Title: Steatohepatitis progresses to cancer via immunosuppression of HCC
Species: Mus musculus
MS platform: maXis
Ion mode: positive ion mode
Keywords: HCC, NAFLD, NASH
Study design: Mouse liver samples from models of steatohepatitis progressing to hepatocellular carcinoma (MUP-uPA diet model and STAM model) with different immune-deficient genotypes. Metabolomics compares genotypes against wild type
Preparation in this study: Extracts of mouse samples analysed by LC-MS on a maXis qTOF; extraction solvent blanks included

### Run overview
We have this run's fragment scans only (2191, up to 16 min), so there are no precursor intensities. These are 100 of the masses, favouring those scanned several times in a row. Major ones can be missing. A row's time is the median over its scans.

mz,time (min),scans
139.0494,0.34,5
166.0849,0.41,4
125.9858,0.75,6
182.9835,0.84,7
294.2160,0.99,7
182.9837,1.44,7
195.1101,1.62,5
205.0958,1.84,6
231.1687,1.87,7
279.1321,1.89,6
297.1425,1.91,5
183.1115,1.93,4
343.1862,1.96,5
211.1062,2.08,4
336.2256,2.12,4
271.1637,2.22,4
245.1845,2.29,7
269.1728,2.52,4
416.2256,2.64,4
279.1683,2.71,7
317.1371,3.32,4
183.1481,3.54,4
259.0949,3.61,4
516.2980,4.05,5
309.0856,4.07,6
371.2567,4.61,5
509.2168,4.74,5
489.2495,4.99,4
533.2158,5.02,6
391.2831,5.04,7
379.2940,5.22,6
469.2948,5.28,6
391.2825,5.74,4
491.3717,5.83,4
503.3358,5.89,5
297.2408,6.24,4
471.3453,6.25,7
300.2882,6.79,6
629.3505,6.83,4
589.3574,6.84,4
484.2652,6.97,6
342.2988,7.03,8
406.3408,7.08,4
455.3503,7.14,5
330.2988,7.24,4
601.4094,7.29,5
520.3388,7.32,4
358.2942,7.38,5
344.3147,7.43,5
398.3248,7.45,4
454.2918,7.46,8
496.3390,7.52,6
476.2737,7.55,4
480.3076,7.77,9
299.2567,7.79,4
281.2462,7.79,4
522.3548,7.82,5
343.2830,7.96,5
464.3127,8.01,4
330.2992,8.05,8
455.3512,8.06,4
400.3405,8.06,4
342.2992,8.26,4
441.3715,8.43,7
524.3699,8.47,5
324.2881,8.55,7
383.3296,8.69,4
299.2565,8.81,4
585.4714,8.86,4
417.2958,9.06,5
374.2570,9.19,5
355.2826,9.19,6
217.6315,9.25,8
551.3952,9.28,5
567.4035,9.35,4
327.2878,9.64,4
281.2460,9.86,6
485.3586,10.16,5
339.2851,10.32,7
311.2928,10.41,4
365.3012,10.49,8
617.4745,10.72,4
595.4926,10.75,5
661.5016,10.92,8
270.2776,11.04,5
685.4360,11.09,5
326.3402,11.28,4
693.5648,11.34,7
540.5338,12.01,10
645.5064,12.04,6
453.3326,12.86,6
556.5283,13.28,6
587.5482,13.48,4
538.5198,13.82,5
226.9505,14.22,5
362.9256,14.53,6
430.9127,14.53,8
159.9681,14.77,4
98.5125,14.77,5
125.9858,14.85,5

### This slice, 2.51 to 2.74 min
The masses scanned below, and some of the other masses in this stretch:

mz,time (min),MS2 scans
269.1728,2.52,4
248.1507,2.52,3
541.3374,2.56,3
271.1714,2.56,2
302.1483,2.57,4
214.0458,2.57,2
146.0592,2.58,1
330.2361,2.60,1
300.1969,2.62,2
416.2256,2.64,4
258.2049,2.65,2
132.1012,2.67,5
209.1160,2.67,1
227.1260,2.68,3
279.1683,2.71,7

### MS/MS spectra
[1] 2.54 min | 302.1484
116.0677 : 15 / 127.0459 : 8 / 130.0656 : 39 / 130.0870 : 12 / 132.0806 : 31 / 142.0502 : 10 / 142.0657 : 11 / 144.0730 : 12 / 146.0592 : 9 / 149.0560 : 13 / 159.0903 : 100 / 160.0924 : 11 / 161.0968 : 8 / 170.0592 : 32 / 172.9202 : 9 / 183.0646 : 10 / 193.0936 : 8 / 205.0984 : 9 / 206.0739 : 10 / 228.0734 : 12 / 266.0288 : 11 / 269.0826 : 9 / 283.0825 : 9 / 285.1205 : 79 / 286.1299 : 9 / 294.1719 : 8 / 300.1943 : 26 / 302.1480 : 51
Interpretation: [M+H]+ of C16H19N3O3; a weak lead is trp-pro, NC(Cc1c[nH]c2ccccc12)C(=O)N1CCCC1C(=O)O or something close to it. (p = 0.58). Class: Carboxylic acids and derivatives.
Fragment ions: 130.0656 C9H8N+ (C7H12N2O3 lost); 130.0870 C6H12NO2+ (C10H8N2O lost); 132.0806 C9H10N+ (C7H10N2O3 lost); 142.0502 C6H8NO3+ (C10H12N2 lost); 142.0657 C10H8N+ (C6H12N2O3 lost); 146.0592 C9H8NO+ (C7H12N2O2 lost); 159.0903 C10H11N2+ (C6H9NO3 lost); 170.0592 C11H8NO+ (C5H12N2O2 lost); 205.0984 C11H13N2O2+ (C5H7NO lost); 285.1205 C16H17N2O3+ (NH3 lost); 302.1480 precursor
Structure candidates for C16H19N3O3 [M+H]+, most likely first: trp-pro, NC(Cc1c[nH]c2ccccc12)C(=O)N1CCCC1C(=O)O 43%; not listed 57%

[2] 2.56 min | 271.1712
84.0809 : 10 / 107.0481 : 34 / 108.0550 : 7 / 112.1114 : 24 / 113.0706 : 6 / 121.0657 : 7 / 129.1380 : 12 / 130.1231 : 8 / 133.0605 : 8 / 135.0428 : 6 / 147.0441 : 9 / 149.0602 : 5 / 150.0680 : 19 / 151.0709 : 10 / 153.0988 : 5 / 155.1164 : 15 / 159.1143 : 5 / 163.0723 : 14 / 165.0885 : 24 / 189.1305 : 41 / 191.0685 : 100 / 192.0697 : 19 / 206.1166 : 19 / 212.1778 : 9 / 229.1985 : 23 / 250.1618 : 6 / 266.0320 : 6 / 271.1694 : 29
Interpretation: Fragments with one fitting formula: 129.1380 C7H17N2+, 112.1114 C7H14N+, 84.0809 C5H10N+.

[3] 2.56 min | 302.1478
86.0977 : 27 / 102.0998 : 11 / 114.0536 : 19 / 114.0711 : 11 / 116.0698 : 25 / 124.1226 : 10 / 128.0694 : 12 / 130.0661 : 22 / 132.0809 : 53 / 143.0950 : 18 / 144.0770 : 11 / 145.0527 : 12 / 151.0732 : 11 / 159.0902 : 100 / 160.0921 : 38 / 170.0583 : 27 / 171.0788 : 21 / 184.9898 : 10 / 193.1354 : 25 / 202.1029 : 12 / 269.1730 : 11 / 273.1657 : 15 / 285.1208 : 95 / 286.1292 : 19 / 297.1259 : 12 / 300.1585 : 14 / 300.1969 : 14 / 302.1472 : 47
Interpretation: [M+H]+ of C16H19N3O3; a weak lead is trp-pro, NC(Cc1c[nH]c2ccccc12)C(=O)N1CCCC1C(=O)O or something close to it. (p = 0.58).
Fragment ions: 114.0536 C5H8NO2+ (C11H12N2O lost); 116.0698 C5H10NO2+ (C11H10N2O lost); 128.0694 C6H10NO2+ (C10H10N2O lost); 130.0661 C9H8N+ (C7H12N2O3 lost); 132.0809 C9H10N+ (C7H10N2O3 lost); 144.0770 C5H10N3O2+ (C11H10O lost); 159.0902 C10H11N2+ (C6H9NO3 lost); 170.0583 C11H8NO+ (C5H12N2O2 lost); 171.0788 C12H11O+ (C4H9N3O2 lost); 285.1208 C16H17N2O3+ (NH3 lost); 302.1472 precursor
Structure candidates for C16H19N3O3 [M+H]+, most likely first: trp-pro, NC(Cc1c[nH]c2ccccc12)C(=O)N1CCCC1C(=O)O 43%; NC(Cc1cc2ccccc2[nH]1)C(=O)N1CCCC1C(=O)O 6%; not listed 51%

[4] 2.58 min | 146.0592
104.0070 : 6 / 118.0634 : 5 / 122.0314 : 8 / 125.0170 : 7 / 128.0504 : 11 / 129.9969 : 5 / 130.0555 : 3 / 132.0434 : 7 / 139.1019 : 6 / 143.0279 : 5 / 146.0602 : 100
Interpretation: Composition C9H8NO+; not identified further.

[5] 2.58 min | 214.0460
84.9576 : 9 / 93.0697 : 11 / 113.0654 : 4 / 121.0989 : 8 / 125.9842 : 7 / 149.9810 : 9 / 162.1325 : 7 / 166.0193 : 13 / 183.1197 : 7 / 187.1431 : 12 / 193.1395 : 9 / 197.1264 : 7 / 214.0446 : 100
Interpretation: Tentative composition C10H9NNaO3+. Another ion of the same compound would help confirm this.

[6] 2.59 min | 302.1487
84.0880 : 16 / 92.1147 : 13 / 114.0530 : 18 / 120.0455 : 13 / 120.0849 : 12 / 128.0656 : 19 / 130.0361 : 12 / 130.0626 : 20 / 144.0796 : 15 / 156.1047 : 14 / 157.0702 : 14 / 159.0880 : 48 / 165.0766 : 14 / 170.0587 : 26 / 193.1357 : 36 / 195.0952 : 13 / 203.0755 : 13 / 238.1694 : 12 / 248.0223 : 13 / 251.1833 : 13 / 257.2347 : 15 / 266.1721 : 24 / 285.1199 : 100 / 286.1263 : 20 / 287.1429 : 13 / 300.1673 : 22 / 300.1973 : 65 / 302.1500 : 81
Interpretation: Tentative composition C16H20N3O3+.

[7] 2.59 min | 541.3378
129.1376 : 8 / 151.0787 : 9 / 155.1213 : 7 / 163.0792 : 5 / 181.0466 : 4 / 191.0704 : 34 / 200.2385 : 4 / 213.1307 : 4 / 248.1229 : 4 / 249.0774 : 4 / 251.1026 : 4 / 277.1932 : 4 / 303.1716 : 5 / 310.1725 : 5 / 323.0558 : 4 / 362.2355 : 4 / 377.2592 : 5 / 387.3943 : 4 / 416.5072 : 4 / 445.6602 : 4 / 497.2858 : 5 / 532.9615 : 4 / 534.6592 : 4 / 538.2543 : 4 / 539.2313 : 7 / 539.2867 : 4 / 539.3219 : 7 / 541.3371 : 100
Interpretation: Likely formula C30H44N4O5 ([M+H]+, ion C30H45N4O5+). A better scan would help confirm this. (p = 0.89).
Fragment ions: 129.1376 C7H17N2+; 191.0704 C11H11O3+; 248.1229 C9H18N3O5+; 251.1026 C12H15N2O4+; 277.1932 C21H25+; 310.1725 C15H24N3O4+; 377.2592 C25H33N2O+ (C5H12N2O4 lost); 541.3371 precursor

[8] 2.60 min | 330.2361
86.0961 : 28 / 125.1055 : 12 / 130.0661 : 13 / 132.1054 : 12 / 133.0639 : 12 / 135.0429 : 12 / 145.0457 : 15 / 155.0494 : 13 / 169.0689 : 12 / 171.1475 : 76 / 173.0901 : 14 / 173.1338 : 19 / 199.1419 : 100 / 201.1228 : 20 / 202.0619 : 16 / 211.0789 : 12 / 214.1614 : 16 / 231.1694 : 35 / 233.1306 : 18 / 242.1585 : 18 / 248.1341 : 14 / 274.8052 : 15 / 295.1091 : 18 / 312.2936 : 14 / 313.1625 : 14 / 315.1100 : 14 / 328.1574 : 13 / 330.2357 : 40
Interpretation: Likely formula C16H31N3O4 ([M+H]+, ion C16H32N3O4+). A better scan would help confirm this. (p = 0.92).
Fragment ions: 86.0961 C5H12N+; 125.1055 C7H13N2+; 130.0661 C9H8N+; 133.0639 C9H9O+; 135.0429 C8H7O2+; 155.0494 C11H7O+; 171.1475 C9H19N2O+ (C7H13NO3 lost); 173.0901 C7H13N2O3+ (C9H19NO lost); 199.1419 C10H19N2O2+ (C6H13NO2 lost); 201.1228 C9H17N2O3+ (C7H15NO lost); 231.1694 C11H23N2O3+ (C5H9NO lost); 330.2357 precursor

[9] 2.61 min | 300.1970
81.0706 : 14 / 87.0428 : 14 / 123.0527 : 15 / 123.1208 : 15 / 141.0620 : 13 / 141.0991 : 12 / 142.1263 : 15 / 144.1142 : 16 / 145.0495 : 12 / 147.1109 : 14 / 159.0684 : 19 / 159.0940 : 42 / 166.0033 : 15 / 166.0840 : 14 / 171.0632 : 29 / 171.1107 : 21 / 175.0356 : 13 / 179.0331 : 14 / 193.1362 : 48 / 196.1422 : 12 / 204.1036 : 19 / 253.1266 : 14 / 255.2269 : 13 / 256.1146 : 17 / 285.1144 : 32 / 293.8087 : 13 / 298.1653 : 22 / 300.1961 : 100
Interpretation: Fragments with one fitting formula: 147.1109 C6H15N2O2+, 87.0428 C4H7O2+, 81.0706 C6H9+.

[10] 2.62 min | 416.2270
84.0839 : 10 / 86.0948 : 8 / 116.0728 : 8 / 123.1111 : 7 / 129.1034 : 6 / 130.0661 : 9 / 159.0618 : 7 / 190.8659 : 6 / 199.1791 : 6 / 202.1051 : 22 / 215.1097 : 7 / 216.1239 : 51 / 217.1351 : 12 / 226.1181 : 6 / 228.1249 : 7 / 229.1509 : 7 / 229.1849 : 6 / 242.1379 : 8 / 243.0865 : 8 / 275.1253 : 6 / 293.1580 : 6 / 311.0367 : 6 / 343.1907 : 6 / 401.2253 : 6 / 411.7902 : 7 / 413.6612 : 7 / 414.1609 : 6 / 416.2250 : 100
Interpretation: Composition C20H34NO8+; not identified further. A better scan would help confirm this.

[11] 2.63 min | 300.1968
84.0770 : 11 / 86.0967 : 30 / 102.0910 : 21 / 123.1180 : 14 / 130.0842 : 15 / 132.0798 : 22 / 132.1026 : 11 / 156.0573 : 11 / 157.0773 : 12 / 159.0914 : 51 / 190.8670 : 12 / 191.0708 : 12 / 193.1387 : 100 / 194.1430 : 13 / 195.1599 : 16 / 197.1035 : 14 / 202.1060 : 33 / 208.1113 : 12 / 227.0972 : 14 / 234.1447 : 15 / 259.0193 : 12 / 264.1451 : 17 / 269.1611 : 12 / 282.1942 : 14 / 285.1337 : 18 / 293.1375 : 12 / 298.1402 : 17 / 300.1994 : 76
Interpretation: Fragments with one fitting formula: 132.1026 C6H14NO2+, 86.0967 C5H12N+. Possible markers: 86.0967 (leucine or isoleucine immonium).

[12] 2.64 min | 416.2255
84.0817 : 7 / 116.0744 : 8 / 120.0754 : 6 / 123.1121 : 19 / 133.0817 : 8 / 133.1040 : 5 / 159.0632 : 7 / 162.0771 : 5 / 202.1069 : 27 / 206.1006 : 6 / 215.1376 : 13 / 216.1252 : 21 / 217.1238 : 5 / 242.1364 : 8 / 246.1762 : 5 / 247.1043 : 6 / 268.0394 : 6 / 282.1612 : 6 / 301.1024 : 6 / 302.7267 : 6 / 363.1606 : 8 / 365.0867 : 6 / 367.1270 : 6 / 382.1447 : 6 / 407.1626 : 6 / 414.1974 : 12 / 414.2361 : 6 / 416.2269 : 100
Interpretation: Composition C20H34NO8+; not identified further. A better scan would help confirm this.

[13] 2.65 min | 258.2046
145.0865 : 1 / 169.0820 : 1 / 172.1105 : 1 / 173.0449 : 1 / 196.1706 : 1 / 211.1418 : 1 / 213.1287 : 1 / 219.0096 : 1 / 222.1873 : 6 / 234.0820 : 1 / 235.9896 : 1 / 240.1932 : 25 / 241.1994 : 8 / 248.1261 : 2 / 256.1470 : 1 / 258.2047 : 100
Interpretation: Likely formula C14H27NO3 ([M+H]+, ion C14H28NO3+). (p = 0.78).
Fragment ions: 145.0865 C7H13O3+ (C7H15N lost); 196.1706 C12H22NO+ (C2H6O2 lost); 240.1932 C14H26NO2+ (H2O lost); 258.2047 precursor

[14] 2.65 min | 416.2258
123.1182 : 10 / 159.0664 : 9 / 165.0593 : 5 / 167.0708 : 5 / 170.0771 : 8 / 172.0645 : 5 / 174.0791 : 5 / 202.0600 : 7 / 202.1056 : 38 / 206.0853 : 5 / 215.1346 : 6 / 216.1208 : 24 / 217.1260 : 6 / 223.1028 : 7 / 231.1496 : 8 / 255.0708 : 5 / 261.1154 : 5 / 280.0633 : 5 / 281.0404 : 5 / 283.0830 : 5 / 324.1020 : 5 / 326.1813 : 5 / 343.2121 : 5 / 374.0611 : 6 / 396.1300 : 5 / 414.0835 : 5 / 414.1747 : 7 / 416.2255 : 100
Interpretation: Composition C20H34NO8+; not identified further. A better scan would help confirm this.

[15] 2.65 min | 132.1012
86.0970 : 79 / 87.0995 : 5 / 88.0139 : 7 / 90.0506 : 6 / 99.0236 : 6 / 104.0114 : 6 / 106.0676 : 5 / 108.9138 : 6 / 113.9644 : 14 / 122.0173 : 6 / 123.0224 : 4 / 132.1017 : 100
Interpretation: Likely formula C6H13NO2 ([M+H]+, ion C6H14NO2+). (p = 0.89). Class: Carboxylic acids and derivatives. A better scan would help confirm this.
Fragment ions: 86.0970 C5H12N+ (CH2O2 lost); 132.1017 precursor
Structure candidates for C6H13NO2 [M+H]+, most likely first: Isoleucine, CCC(C)C(N)C(=O)O 27%; Leucine, CC(C)CC(N)C(=O)O 4%; not listed 69%

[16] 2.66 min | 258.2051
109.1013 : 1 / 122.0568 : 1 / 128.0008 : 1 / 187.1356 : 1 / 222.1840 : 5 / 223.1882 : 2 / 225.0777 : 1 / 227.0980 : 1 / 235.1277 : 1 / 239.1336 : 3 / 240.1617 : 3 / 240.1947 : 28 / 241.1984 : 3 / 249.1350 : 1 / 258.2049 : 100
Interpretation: Likely formula C14H27NO3 ([M+H]+, ion C14H28NO3+). (p = 0.83).
Fragment ions: 109.1013 C8H13+ (C6H15NO3 lost); 222.1840 C14H24NO+ (2 H2O lost); 240.1947 C14H26NO2+ (H2O lost); 258.2049 precursor

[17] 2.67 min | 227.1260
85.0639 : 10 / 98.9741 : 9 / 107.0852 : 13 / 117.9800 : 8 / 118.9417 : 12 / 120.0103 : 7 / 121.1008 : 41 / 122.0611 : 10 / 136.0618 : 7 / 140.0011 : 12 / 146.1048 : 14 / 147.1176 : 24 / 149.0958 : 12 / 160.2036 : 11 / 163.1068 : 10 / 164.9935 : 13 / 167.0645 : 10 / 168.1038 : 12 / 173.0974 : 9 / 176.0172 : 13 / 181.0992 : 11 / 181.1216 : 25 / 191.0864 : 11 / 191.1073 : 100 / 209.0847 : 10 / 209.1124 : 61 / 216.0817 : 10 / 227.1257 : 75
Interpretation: Likely formula C12H18O4 ([M+H]+, ion C12H19O4+). (p = 0.79).
Fragment ions: 85.0639 C5H9O+ (C7H10O3 lost); 107.0852 C8H11+ (C4H8O4 lost); 121.1008 C9H13+ (C3H6O4 lost); 147.1176 C11H15+ (CH4O4 lost); 149.0958 C10H13O+ (C2H6O3 lost); 181.1216 C11H17O2+ (CH2O2 lost); 191.1073 C12H15O2+ (2 H2O lost); 227.1257 precursor

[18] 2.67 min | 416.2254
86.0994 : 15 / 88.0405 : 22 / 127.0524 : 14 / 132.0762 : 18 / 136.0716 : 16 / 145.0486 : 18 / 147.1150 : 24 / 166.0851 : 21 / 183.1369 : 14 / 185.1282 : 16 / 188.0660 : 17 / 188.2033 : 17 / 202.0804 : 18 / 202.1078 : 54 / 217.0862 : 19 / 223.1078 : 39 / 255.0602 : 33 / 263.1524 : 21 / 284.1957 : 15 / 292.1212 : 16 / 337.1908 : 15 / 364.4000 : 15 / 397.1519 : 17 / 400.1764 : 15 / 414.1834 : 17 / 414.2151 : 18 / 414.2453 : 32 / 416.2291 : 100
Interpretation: Composition C20H34NO8+; not identified further. A better scan would help confirm this.

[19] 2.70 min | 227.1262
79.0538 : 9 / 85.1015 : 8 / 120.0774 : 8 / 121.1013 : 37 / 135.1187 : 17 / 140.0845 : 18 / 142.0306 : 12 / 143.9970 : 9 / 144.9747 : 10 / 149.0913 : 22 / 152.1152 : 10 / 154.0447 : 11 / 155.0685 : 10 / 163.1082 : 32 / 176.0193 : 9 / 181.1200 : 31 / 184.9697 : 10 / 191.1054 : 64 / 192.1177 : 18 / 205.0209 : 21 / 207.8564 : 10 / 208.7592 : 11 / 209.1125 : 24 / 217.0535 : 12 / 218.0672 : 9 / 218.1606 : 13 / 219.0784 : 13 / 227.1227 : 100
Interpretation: Losses from the precursor: 2 H2O to 191.1054, CH2O2 to 181.1200. Fragments with one fitting formula: 121.1013 C9H13+, 85.1015 C6H13+.

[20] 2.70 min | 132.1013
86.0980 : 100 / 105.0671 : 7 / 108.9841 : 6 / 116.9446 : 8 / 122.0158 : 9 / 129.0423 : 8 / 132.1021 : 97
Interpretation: Composition C6H14NO2+; not identified further.

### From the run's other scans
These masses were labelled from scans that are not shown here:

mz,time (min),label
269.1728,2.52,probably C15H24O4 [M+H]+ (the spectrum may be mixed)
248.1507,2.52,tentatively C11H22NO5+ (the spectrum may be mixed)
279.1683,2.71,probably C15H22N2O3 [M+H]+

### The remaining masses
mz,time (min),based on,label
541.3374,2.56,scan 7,probably C30H44N4O5 [M+H]+
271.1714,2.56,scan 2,no label
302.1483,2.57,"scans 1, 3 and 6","tentatively trp-pro or an isomer, C16H19N3O3 [M+H]+"
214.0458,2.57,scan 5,tentatively C10H9NNaO3+
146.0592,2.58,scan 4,probably C9H8NO+
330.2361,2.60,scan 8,probably C16H31N3O4 [M+H]+
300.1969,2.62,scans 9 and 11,no label
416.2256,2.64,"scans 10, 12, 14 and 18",probably C20H34NO8+
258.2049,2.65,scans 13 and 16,probably C14H27NO3 [M+H]+
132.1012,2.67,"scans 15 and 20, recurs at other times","probably C6H13NO2 [M+H]+ (perhaps background, or a peak's tail)"
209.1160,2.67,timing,probably [M+H-H2O]+ of the molecule that gives 227.1260 (C12H18O4)
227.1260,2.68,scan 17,probably C12H18O4 [M+H]+

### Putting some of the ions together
- At 2.68 min, 2 masses probably come from one molecule, C12H18O4: 227.1260 [M+H]+ and 209.1160 [M+H-H2O]+.